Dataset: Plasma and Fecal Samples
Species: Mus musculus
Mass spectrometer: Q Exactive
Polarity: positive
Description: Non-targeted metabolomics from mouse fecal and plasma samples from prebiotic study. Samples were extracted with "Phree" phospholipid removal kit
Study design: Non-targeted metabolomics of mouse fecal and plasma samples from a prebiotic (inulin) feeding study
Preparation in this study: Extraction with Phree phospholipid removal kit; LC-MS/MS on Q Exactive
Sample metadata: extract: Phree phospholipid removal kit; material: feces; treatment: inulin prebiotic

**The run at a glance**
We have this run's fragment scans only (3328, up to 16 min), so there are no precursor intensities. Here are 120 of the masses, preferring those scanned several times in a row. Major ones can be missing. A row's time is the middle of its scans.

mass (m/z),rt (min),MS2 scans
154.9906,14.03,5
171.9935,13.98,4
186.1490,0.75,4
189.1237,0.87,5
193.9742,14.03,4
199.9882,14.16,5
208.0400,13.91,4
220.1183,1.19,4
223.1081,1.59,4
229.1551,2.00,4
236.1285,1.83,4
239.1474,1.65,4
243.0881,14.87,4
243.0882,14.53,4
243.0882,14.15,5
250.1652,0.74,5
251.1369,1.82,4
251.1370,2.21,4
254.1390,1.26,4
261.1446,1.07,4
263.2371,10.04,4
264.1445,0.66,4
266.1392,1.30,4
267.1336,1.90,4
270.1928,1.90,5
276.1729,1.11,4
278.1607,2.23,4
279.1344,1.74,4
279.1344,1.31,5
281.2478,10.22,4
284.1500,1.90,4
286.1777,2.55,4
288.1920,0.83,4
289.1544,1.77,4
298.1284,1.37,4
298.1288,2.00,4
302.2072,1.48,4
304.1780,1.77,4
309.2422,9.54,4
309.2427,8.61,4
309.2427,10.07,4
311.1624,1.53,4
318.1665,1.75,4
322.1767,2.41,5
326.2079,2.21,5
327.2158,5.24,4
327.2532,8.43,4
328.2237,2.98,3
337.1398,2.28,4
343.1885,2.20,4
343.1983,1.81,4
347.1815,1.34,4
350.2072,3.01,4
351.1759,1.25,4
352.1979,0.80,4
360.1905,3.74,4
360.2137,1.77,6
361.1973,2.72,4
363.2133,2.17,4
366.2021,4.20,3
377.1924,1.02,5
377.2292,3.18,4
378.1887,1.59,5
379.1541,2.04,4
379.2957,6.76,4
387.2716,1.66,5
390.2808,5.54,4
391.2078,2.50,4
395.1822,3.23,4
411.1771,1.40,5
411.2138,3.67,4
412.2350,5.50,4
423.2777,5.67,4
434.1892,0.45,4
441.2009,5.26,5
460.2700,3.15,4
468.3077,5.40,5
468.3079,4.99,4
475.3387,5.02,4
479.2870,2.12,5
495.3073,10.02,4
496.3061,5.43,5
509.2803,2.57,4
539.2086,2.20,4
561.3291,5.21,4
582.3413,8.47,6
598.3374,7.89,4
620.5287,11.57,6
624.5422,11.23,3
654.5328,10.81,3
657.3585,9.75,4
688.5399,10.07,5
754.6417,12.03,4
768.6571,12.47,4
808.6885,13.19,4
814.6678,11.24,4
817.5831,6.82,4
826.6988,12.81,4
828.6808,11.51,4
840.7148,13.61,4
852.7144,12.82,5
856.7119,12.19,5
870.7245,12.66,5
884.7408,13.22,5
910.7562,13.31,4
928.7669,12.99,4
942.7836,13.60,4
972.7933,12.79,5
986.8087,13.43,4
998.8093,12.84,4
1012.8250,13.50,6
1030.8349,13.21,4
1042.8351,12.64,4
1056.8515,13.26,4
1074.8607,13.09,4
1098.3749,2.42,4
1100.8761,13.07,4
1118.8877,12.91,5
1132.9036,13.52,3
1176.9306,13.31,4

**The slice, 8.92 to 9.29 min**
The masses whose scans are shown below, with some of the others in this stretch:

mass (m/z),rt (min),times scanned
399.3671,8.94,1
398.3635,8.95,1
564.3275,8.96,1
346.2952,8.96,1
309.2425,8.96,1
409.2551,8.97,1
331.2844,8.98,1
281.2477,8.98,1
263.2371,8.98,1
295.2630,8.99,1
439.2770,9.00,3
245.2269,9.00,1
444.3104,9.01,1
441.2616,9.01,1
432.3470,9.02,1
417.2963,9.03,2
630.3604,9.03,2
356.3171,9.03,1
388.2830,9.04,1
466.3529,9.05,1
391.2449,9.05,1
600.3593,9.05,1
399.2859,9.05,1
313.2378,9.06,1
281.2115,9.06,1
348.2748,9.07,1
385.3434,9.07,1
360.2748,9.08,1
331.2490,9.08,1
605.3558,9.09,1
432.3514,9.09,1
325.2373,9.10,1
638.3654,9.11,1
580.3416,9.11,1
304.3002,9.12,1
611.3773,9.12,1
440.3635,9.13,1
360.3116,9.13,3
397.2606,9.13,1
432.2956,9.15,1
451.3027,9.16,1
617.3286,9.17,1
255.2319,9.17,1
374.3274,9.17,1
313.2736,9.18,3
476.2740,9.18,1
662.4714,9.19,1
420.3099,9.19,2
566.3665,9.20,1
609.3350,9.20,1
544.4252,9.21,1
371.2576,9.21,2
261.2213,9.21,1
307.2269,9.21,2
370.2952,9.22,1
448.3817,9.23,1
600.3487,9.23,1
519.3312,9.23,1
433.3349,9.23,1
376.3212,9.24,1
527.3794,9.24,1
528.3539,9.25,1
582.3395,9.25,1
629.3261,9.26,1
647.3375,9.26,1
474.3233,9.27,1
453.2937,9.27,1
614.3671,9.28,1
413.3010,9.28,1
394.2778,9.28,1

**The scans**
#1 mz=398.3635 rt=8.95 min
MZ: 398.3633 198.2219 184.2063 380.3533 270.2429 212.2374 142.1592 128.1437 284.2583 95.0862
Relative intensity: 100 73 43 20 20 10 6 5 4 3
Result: Composition C24H48NO3+; not identified further.
Annotated peaks: 95.0862 C7H11+; 128.1437 C8H18N+; 142.1592 C9H20N+; 184.2063 C12H26N+; 198.2219 C13H28N+; 212.2374 C14H30N+ (loss of C10H18O3); 270.2429 C16H32NO2+ (loss of C8H16O); 284.2583 C17H34NO2+ (loss of C7H14O); 380.3533 C24H46NO2+ (loss of H2O); 398.3633 precursor

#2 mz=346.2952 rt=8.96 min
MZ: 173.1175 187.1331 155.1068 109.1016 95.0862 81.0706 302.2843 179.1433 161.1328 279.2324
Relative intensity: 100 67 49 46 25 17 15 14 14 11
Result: Composition C19H40NO4+; not identified further. Likely class: Fatty Acyls.
Annotated peaks: 81.0706 C6H9+; 95.0862 C7H11+; 109.1016 C8H13+; 155.1068 C9H15O2+; 161.1328 C12H17+; 173.1175 C9H17O3+ (loss of C10H23NO); 179.1433 C12H19O+; 187.1331 C10H19O3+ (loss of C9H21NO); 279.2324 C18H31O2+

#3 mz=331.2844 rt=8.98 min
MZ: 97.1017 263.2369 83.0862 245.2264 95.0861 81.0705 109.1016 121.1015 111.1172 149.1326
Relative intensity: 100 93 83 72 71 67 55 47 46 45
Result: C19H39O4+; most likely C19H38O4 as [M+H]+. No structure assigned. Likely class: Fatty Acyls.
Annotated peaks: 81.0705 C6H9+; 83.0862 C6H11+; 95.0861 C7H11+; 97.1017 C7H13+; 109.1016 C8H13+; 111.1172 C8H15+; 121.1015 C9H13+; 149.1326 C11H17+; 245.2264 C18H29+; 263.2369 C18H31O+
Candidates for C19H38O4 [M+H]+, with the chance of each: methyl 10,18-dihydroxyoctadecanoate, COC(=O)CCCCCCCCC(O)CCCCCCCCO 17%; methyl 9,18-dihydroxyoctadecanoate, COC(=O)CCCCCCCC(O)CCCCCCCCCO 16%; methyl 9,10-dihydroxyoctadecanoate, CCCCCCCCC(O)C(O)CCCCCCCC(=O)OC 6%; not listed 61%

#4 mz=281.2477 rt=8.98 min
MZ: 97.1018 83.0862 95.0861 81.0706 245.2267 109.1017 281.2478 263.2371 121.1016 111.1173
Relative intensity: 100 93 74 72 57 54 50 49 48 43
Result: Composition C18H33O2+; not identified further. Likely class: Fatty Acyls.
Annotated peaks: 81.0706 C6H9+; 83.0862 C6H11+ (loss of C12H22O2); 95.0861 C7H11+ (loss of C11H22O2); 97.1018 C7H13+ (loss of C11H20O2); 109.1017 C8H13+ (loss of C10H20O2); 111.1173 C8H15+ (loss of C10H18O2); 121.1016 C9H13+ (loss of C9H20O2); 245.2267 C18H29+ (loss of 2 H2O); 263.2371 C18H31O+ (loss of H2O); 281.2478 precursor

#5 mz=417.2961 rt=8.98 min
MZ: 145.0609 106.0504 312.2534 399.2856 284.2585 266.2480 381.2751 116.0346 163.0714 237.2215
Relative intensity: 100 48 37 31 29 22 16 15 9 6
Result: C21H41N2O6+; most likely C21H40N2O6 as [M+H]+. No structure assigned. Likely class: Carboxylic acids and derivatives.
Annotated peaks: 106.0504 C3H8NO3+; 116.0346 C4H6NO3+; 145.0609 C5H9N2O3+; 163.0714 C5H11N2O4+; 237.2215 C16H29O+ (loss of C5H12N2O5); 266.2480 C17H32NO+ (loss of C4H9NO5); 284.2585 C17H34NO2+ (loss of C4H7NO4); 312.2534 C18H34NO3+ (loss of C3H7NO3); 381.2751 C21H37N2O4+ (loss of 2 H2O); 399.2856 C21H39N2O5+ (loss of H2O)
Candidates for C21H40N2O6 [M+H]+, with the chance of each: CCCCCCCCCCCCCC(O)CC(=O)NCC(=O)NC(CO)C(=O)O (in silico) 15%; CC(C)CCCCCCCCCCC(O)CC(=O)NCC(=O)NC(CO)C(=O)O (in silico) 6%; not listed 79%

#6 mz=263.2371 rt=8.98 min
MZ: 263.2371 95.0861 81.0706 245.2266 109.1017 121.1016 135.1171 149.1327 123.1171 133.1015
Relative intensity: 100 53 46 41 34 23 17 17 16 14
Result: Composition C18H31O+; not identified further. Likely class: Fatty Acyls. Possibly formed in the source.
Annotated peaks: 81.0706 C6H9+ (loss of C12H22O); 95.0861 C7H11+ (loss of C11H20O); 109.1017 C8H13+ (loss of C10H18O); 121.1016 C9H13+ (loss of C9H18O); 123.1171 C9H15+ (loss of C9H16O); 133.1015 C10H13+ (loss of C8H18O); 135.1171 C10H15+ (loss of C8H16O); 149.1327 C11H17+ (loss of C7H14O); 245.2266 C18H29+ (loss of H2O); 263.2371 precursor

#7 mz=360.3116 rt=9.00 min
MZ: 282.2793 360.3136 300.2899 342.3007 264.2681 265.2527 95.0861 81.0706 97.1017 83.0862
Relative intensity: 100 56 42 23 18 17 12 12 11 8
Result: Best ion formula, uncertain: C20H42NO4+. This scan alone may not settle the call.
Annotated peaks: 81.0706 C6H9+; 83.0862 C6H11+; 95.0861 C7H11+; 97.1017 C7H13+; 264.2681 C18H34N+; 265.2527 C18H33O+; 282.2793 C18H36NO+ (loss of C2H6O3); 300.2899 C18H38NO2+ (loss of C2H4O2); 342.3007 C20H40NO3+ (loss of H2O); 360.3136 precursor

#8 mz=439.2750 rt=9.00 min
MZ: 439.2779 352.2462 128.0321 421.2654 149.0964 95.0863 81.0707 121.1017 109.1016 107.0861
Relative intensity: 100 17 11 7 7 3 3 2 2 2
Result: Appears at about the same time as scan 5, and the two masses fit one molecule, C21H40N2O6, as [M+H]+ there and [M+Na]+ here. That would make the ion C21H40N2NaO6+.
Annotated peaks: 81.0707 C6H9+; 95.0863 C7H11+; 107.0861 C8H11+; 109.1016 C8H13+; 121.1017 C9H13+; 128.0321 C3H7NNaO3+; 149.0964 C10H13O+; 352.2462 C18H35NNaO4+ (loss of C3H5NO2); 439.2779 precursor
Candidates for C21H40N2O6 [M+Na]+, with the chance of each: CCCCCCCCCCCCCC(O)CC(=O)NCC(=O)NC(CO)C(=O)O (in silico) 9%; CC(C)CCCCCCCCCCC(O)CC(=O)NCC(=O)NC(CO)C(=O)O (in silico) 7%; not listed 84%

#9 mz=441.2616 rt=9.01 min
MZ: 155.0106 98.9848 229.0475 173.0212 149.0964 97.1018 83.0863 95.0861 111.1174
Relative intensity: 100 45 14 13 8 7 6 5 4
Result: Tentatively the lipid LPG O-14:1 (C20H41O8P, [M+H]+).
Annotated peaks: 83.0863 C6H11+; 95.0861 C7H11+; 97.1018 C7H13+; 98.9848 H4O4P+; 111.1174 C8H15+; 149.0964 C10H13O+; 155.0106 C3H8O5P+; 173.0212 C3H10O6P+; 229.0475 C6H14O7P+

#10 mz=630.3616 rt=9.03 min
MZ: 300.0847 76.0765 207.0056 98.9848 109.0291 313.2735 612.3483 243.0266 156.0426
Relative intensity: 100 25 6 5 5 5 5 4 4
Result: Ranked ion formulas (unconfirmed): C33H53NNaO9+, score 0.52. If right, neutral C33H53NO9, [M+Na]+. Under C33H53NNaO9+: assigned product ions: 313.2735 C19H37O3+, 300.0847 C14H15NNaO5+, 243.0266 C11H8NaO5+, 156.0426 C8H7NNaO+, 109.0291 C6H5O2+, 76.0765 C3H10NO+. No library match.

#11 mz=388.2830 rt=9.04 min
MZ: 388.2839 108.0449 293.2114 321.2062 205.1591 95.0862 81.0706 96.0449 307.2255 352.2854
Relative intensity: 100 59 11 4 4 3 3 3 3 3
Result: Likely the lipid FA 18:2 amide of gamma-aminobutyric acid (C22H39NO3, [M+Na]+).
Annotated peaks: 81.0706 C6H9+; 95.0862 C7H11+; 96.0449 C5H6NO+; 108.0449 C6H6NO+; 205.1591 C14H21O+ (loss of C8H18NNaO2); 293.2114 C18H29O3+ (loss of C4H10NNa); 307.2255 C17H32NaO3+ (loss of C5H7N); 352.2854 C21H38NO3+ (loss of CHNa); 388.2839 precursor

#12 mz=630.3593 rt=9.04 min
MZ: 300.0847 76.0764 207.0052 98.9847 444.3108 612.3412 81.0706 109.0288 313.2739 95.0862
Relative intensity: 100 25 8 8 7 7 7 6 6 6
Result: Small ions: 109.0288 C6H5O2+, 95.0862 C7H11+, 81.0706 C6H9+, 76.0764 C3H10NO+. Formula: undetermined. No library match.

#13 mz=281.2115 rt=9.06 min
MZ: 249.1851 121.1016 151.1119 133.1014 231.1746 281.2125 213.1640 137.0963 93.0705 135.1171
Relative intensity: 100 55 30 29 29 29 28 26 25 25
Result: Composition C17H29O3+; not identified further.
Annotated peaks: 93.0705 C7H9+ (loss of C10H20O3); 121.1016 C9H13+ (loss of C8H16O3); 133.1014 C10H13+ (loss of C7H16O3); 135.1171 C10H15+ (loss of C7H14O3); 137.0963 C9H13O+ (loss of C8H16O2); 151.1119 C10H15O+ (loss of C7H14O2); 213.1640 C16H21+; 231.1746 C16H23O+; 249.1851 C16H25O2+ (loss of CH4O); 281.2125 precursor

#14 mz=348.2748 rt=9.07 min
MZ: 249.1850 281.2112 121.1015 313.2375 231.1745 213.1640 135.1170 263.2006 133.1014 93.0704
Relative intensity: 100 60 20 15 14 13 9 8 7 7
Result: C18H38NO5+; most likely C18H34O5 as [M+NH4]+. No structure assigned. Likely class: Fatty Acyls.
Annotated peaks: 93.0704 C7H9+; 121.1015 C9H13+; 133.1014 C10H13+; 135.1170 C10H15+; 231.1745 C16H23O+; 249.1850 C16H25O2+; 263.2006 C17H27O2+; 281.2112 C17H29O3+; 313.2375 C18H33O4+ (loss of H2O + NH3)
Candidates for C18H34O5 [M+NH4]+, with the chance of each: COC(=O)CCCCCCCC(O)CCCCCCC(=O)OC (in silico) 11%; COC(=O)CCCCCCCCC(O)CCCCCC(=O)OC (in silico) 3%; not listed 86%

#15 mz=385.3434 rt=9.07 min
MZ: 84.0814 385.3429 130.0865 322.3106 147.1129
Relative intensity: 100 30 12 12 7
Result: C22H45N2O3+; most likely C22H44N2O3 as [M+H]+. No structure assigned. Likely class: Carboxylic acids and derivatives.
Annotated peaks: 84.0814 C5H10N+; 130.0865 C6H12NO2+; 147.1129 C6H15N2O2+; 322.3106 C21H40NO+ (loss of CH5NO2); 385.3429 precursor
Candidates for C22H44N2O3 [M+H]+, with the chance of each: 2-amino-6-(hexadecanoylamino)hexanoic acid, CCCCCCCCCCCCCCCC(=O)NCCCCC(N)C(=O)O 18%; Lys-C16:0, CCCCCCCCCCCCCCCC(=O)NC(CCCCN)C(=O)O 12%; not listed 70%

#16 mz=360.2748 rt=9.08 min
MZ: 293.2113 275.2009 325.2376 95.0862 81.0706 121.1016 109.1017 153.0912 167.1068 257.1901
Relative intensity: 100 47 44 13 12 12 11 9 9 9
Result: Composition C19H38NO5+; not identified further.
Annotated peaks: 81.0706 C6H9+; 95.0862 C7H11+; 109.1017 C8H13+; 121.1016 C9H13+; 153.0912 C9H13O2+; 167.1068 C10H15O2+; 257.1901 C18H25O+; 275.2009 C18H27O2+; 293.2113 C18H29O3+; 325.2376 C19H33O4+ (loss of H2O + NH3)

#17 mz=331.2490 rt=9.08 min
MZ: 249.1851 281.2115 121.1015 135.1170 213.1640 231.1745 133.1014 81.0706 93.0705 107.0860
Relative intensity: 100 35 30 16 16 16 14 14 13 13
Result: Comes out with scan 14, and together they fit one molecule, C18H34O5, as [M+NH4]+ there and [M+H]+ here. So this ion is probably C18H35O5+.
Annotated peaks: 81.0706 C6H9+; 93.0705 C7H9+; 107.0860 C8H11+; 121.1015 C9H13+; 133.1014 C10H13+; 135.1170 C10H15+; 213.1640 C16H21+; 231.1745 C16H23O+; 249.1851 C16H25O2+; 281.2115 C17H29O3+
Candidates for C18H34O5 [M+H]+, with the chance of each: COC(=O)CCCCCCCC(O)CCCCCCC(=O)OC (in silico) 12%; not listed 88%

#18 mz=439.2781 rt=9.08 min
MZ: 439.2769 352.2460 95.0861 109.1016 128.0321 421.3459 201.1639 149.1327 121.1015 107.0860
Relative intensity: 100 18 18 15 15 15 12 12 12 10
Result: Comes out with scan 5, and the two masses fit one molecule, C21H40N2O6, as [M+H]+ there and [M+Na]+ here. So this ion is probably C21H40N2NaO6+.
Annotated peaks: 95.0861 C7H11+; 107.0860 C8H11+; 109.1016 C8H13+; 121.1015 C9H13+; 128.0321 C3H7NNaO3+; 149.1327 C11H17+; 201.1639 C15H21+; 352.2460 C18H35NNaO4+ (loss of C3H5NO2); 439.2769 precursor

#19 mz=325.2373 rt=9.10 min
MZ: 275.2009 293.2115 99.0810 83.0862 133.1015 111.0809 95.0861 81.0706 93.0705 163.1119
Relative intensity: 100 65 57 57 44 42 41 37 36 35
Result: Composition C19H33O4+; not identified further.
Annotated peaks: 81.0706 C6H9+; 83.0862 C6H11+; 93.0705 C7H9+; 95.0861 C7H11+; 99.0810 C6H11O+; 111.0809 C7H11O+; 133.1015 C10H13+ (loss of C9H20O4); 163.1119 C11H15O+ (loss of C8H18O3); 275.2009 C18H27O2+; 293.2115 C18H29O3+ (loss of CH4O)

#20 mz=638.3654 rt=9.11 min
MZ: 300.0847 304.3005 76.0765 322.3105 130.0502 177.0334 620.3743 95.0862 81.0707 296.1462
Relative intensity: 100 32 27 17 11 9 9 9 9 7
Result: Small ions: 130.0502 C5H8NO3+, 95.0862 C7H11+, 81.0707 C6H9+, 76.0765 C3H10NO+. Formula: undetermined. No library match.

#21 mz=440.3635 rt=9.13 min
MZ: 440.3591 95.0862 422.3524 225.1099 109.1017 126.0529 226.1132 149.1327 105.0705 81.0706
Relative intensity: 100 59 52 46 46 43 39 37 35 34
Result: Losses from the precursor: H2O to 422.3524. Small ions: 149.1327 C11H17+, 109.1017 C8H13+, 105.0705 C8H9+, 95.0862 C7H11+, 81.0706 C6H9+. Formula: undetermined. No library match.

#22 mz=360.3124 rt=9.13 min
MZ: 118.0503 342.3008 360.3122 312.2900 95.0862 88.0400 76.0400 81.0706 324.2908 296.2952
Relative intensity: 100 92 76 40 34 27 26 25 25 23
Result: C20H42NO4+; most likely C20H41NO4 as [M+H]+. No structure assigned.
Annotated peaks: 76.0400 C2H6NO2+; 81.0706 C6H9+; 88.0400 C3H6NO2+; 95.0862 C7H11+; 118.0503 C4H8NO3+; 296.2952 C19H38NO+ (loss of CH2O2 + H2O); 312.2900 C19H38NO2+ (loss of CH4O2); 324.2908 C20H38NO2+ (loss of 2 H2O); 342.3008 C20H40NO3+ (loss of H2O); 360.3122 precursor

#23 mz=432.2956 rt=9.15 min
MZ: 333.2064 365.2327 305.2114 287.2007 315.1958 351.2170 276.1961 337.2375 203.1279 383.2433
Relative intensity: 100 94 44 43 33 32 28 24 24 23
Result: C22H42NO7+; most likely C22H38O7 as [M+NH4]+. No structure assigned.
Annotated peaks: 203.1279 C10H19O4+; 287.2007 C19H27O2+; 305.2114 C19H29O3+; 315.1958 C20H27O3+; 333.2064 C20H29O4+; 337.2375 C20H33O4+; 351.2170 C20H31O5+; 365.2327 C21H33O5+; 383.2433 C21H35O6+

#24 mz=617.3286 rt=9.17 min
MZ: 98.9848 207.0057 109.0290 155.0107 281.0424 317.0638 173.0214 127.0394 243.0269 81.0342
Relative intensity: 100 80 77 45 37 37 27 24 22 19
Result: Best ion formula, uncertain: C27H54O13P+.
Annotated peaks: 81.0342 C5H5O+; 98.9848 H4O4P+; 109.0290 C6H5O2+; 127.0394 C6H7O3+; 155.0107 C3H8O5P+; 173.0214 C3H10O6P+; 207.0057 C6H8O6P+; 243.0269 C6H12O8P+; 281.0424 C9H14O8P+; 317.0638 C9H18O10P+

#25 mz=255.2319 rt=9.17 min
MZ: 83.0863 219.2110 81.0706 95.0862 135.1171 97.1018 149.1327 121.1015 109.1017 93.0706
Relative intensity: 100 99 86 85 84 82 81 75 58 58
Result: Composition C16H31O2+; not identified further. Likely class: Fatty Acyls.
Annotated peaks: 81.0706 C6H9+ (loss of C10H22O2); 83.0863 C6H11+ (loss of C10H20O2); 93.0706 C7H9+; 95.0862 C7H11+ (loss of C9H20O2); 97.1018 C7H13+ (loss of C9H18O2); 109.1017 C8H13+ (loss of C8H18O2); 121.1015 C9H13+; 135.1171 C10H15+; 219.2110 C16H27+ (loss of 2 H2O)

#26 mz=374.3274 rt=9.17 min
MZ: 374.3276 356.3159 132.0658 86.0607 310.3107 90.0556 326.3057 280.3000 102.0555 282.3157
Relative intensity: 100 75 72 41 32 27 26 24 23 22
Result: C21H44NO4+; most likely C21H43NO4 as [M+H]+. No structure assigned. Likely class: Carboxylic acids and derivatives.
Annotated peaks: 86.0607 C4H8NO+; 90.0556 C3H8NO2+; 102.0555 C4H8NO2+; 132.0658 C5H10NO3+; 280.3000 C19H38N+ (loss of C2H6O4); 282.3157 C19H40N+ (loss of C2H4O4); 310.3107 C20H40NO+ (loss of CH2O2 + H2O); 326.3057 C20H40NO2+ (loss of CH4O2); 356.3159 C21H42NO3+ (loss of H2O); 374.3276 precursor
Candidates for C21H43NO4 [M+H]+, with the chance of each: CCCCCCCCCCCCCCCC(O)C(CO)NC(C)C(=O)O (in silico) 20%; not listed 80%

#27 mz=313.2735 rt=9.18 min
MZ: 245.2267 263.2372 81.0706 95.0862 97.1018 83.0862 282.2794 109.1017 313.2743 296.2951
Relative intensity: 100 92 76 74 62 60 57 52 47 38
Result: Composition C19H37O3+; not identified further. Likely class: Fatty Acyls.
Annotated peaks: 81.0706 C6H9+; 83.0862 C6H11+; 95.0862 C7H11+; 97.1018 C7H13+; 109.1017 C8H13+; 245.2267 C18H29+; 263.2372 C18H31O+; 313.2743 precursor

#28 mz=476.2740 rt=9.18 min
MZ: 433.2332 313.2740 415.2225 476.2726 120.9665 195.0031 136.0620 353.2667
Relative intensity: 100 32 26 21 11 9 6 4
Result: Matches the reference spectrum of LPE 16:0: C21H44NO7P, ion [M+Na]+. The spectrum gives chain length, not branching or attachment site.
Annotated peaks: 195.0031 C3H9NaO6P+; 313.2740 C19H37O3+ (loss of C2H7NNaO4P); 353.2667 C19H38NaO4+ (loss of C2H6NO3P); 415.2225 C19H37NaO6P+ (loss of C2H7NO); 433.2332 C19H39NaO7P+ (loss of C2H5N); 476.2726 precursor

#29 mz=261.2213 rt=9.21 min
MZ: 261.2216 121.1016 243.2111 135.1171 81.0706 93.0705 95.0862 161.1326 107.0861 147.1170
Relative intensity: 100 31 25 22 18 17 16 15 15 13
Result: Composition C18H29O+; not identified further.
Annotated peaks: 81.0706 C6H9+ (loss of C12H20O); 93.0705 C7H9+ (loss of C11H20O); 95.0862 C7H11+ (loss of C11H18O); 107.0861 C8H11+ (loss of C10H18O); 121.1016 C9H13+ (loss of C9H16O); 135.1171 C10H15+ (loss of C8H14O); 147.1170 C11H15+ (loss of C7H14O); 161.1326 C12H17+ (loss of C6H12O); 243.2111 C18H27+ (loss of H2O); 261.2216 precursor

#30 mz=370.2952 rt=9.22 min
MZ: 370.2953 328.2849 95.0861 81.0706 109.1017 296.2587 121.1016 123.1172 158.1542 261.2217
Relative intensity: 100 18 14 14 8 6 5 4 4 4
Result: Composition C21H40NO4+; not identified further.
Annotated peaks: 81.0706 C6H9+; 95.0861 C7H11+; 109.1017 C8H13+; 121.1016 C9H13+; 123.1172 C9H15+; 158.1542 C9H20NO+; 261.2217 C18H29O+; 296.2587 C18H34NO2+ (loss of C3H6O2); 328.2849 C19H38NO3+ (loss of C2H2O); 370.2953 precursor

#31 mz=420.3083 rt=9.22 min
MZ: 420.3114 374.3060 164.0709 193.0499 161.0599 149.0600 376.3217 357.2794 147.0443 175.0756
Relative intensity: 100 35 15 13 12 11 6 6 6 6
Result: C25H42NO4+; most likely C25H41NO4 as [M+H]+. No structure assigned.
Annotated peaks: 147.0443 C9H7O2+; 149.0600 C9H9O2+; 161.0599 C10H9O2+; 164.0709 C9H10NO2+; 175.0756 C11H11O2+; 193.0499 C10H9O4+; 357.2794 C24H37O2+ (loss of CH5NO2); 374.3060 C24H40NO2+ (loss of CH2O2); 376.3217 C24H42NO2+ (loss of CO2); 420.3114 precursor
Candidates for C25H41NO4 [M+H]+, with the chance of each: CCCCCCCCCCCCCCCC1NC(C(=O)O)Cc2cc(O)c(O)cc21 (in silico) 16%; not listed 84%

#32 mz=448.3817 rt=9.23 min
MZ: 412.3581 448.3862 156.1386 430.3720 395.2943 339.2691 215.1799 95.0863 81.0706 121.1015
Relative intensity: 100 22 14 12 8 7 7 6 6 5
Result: Losses from the precursor: H2O to 430.3720. Small ions: 156.1386 C9H18NO+, 121.1015 C9H13+, 95.0863 C7H11+, 81.0706 C6H9+. Formula: undetermined. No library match.

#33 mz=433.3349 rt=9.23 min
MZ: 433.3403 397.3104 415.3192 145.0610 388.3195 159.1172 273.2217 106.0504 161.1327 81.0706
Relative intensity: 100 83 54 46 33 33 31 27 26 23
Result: Small ions: 161.1327 C12H17+, 159.1172 C12H15+, 145.0610 C5H9N2O3+, 106.0504 C3H8NO3+, 81.0706 C6H9+. Formula: undetermined. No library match.

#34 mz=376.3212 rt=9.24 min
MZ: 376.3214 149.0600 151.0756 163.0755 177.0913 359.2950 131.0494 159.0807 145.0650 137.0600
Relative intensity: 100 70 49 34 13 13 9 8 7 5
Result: Composition C24H42NO2+; not identified further. Likely class: Carboxylic acids and derivatives.
Annotated peaks: 131.0494 C9H7O+; 137.0600 C8H9O2+; 145.0650 C10H9O+; 149.0600 C9H9O2+; 151.0756 C9H11O2+; 159.0807 C11H11O+; 163.0755 C10H11O2+; 177.0913 C11H13O2+ (loss of C13H29N); 359.2950 C24H39O2+ (loss of NH3); 376.3214 precursor

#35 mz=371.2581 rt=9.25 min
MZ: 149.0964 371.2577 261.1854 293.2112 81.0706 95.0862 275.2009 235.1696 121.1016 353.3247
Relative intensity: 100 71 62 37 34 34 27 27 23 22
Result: Likely 3-oxochola-4,6-dien-24-oate, CC(CCC(=O)O)C1CCC2C3C=CC4=CC(=O)CCC4(C)C3CCC12C (C24H34O3, [M+H]+). Likely class: Steroids and steroid derivatives.
Annotated peaks: 81.0706 C6H9+; 95.0862 C7H11+; 121.1016 C9H13+; 149.0964 C10H13O+; 235.1696 C15H23O2+ (loss of C9H12O); 261.1854 C17H25O2+ (loss of C7H10O); 275.2009 C18H27O2+ (loss of C6H8O); 293.2112 C18H29O3+ (loss of C6H6); 371.2577 precursor
Candidates for C24H34O3 [M+H]+, with the chance of each: 3-oxochola-4,6-dien-24-oate, CC(CCC(=O)O)C1CCC2C3C=CC4=CC(=O)CCC4(C)C3CCC12C 79%; not listed 21%

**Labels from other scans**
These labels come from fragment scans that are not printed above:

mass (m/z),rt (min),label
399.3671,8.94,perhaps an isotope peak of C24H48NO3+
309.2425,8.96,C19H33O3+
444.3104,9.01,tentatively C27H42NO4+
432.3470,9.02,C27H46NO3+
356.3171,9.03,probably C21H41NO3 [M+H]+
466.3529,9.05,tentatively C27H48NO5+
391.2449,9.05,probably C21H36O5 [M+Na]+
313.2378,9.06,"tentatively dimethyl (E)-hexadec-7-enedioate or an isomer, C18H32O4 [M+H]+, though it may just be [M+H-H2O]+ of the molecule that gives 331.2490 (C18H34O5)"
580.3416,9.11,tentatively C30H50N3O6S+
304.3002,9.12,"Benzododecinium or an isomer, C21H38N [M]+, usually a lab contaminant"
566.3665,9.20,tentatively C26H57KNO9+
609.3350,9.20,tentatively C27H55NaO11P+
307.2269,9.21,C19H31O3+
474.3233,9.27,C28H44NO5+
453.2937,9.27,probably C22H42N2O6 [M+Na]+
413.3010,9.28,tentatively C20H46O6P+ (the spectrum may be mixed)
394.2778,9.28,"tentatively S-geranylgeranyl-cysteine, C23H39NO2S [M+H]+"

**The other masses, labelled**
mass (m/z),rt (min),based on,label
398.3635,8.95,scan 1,C24H48NO3+
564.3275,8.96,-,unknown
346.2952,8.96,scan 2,C19H40NO4+
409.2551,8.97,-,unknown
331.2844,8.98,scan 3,probably C19H38O4 [M+H]+
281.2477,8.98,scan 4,C18H33O2+
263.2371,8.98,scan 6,C18H31O+
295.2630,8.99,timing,probably [M+H-2H2O]+ of the molecule that gives 331.2844 (C19H38O4)
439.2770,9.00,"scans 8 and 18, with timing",probably [M+Na]+ of the molecule that gives 417.2963 (C21H40N2O6)
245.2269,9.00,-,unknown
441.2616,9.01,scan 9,"tentatively LPG O-14:1, C20H41O8P [M+H]+"
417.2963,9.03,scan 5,probably C21H40N2O6 [M+H]+
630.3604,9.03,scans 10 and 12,unknown
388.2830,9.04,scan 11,"likely FA 18:2 amide of gamma-aminobutyric acid, C22H39NO3 [M+Na]+"
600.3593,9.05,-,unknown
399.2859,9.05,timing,probably [M+H-H2O]+ of the molecule that gives 417.2963 (C21H40N2O6)
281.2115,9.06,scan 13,C17H29O3+
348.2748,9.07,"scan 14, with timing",probably [M+NH4]+ of the molecule that gives 331.2490 (C18H34O5)
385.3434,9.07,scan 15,probably C22H44N2O3 [M+H]+
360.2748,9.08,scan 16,C19H38NO5+
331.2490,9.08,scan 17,probably C18H34O5 [M+H]+
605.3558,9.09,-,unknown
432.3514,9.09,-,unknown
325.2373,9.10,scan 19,C19H33O4+
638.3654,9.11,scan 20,unknown
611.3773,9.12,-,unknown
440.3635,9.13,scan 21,unknown
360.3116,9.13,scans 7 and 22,probably C20H41NO4 [M+H]+
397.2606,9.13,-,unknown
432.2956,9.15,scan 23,probably C22H38O7 [M+NH4]+
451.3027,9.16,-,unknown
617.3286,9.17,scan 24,tentatively C27H54O13P+
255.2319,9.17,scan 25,C16H31O2+
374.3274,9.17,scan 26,probably C21H43NO4 [M+H]+
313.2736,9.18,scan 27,C19H37O3+
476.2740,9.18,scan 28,"putatively LPE 16:0, C21H44NO7P [M+Na]+"
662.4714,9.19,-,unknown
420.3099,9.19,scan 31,probably C25H41NO4 [M+H]+
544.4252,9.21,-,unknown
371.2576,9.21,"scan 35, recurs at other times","likely 3-oxochola-4,6-dien-24-oate, C24H34O3 [M+H]+ (perhaps background, or a peak's tail)"
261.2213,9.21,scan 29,C18H29O+
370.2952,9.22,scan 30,C21H40NO4+
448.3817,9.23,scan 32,unknown
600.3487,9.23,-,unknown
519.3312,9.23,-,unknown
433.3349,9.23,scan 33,unknown
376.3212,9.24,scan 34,C24H42NO2+
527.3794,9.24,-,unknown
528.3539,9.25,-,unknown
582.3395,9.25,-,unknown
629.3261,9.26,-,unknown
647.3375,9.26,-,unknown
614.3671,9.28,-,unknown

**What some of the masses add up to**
- At 8.98 min, 2 masses probably come from one molecule, C19H38O4: 331.2844 [M+H]+ and 295.2630 [M+H-2H2O]+.
- At 9.03 min, 3 masses probably come from one molecule, C21H40N2O6: 417.2963 [M+H]+, 439.2770 [M+Na]+ and 399.2859 [M+H-H2O]+.
- At 9.08 min, 2 masses probably come from one molecule, C18H34O5: 331.2490 [M+H]+ and 348.2748 [M+NH4]+.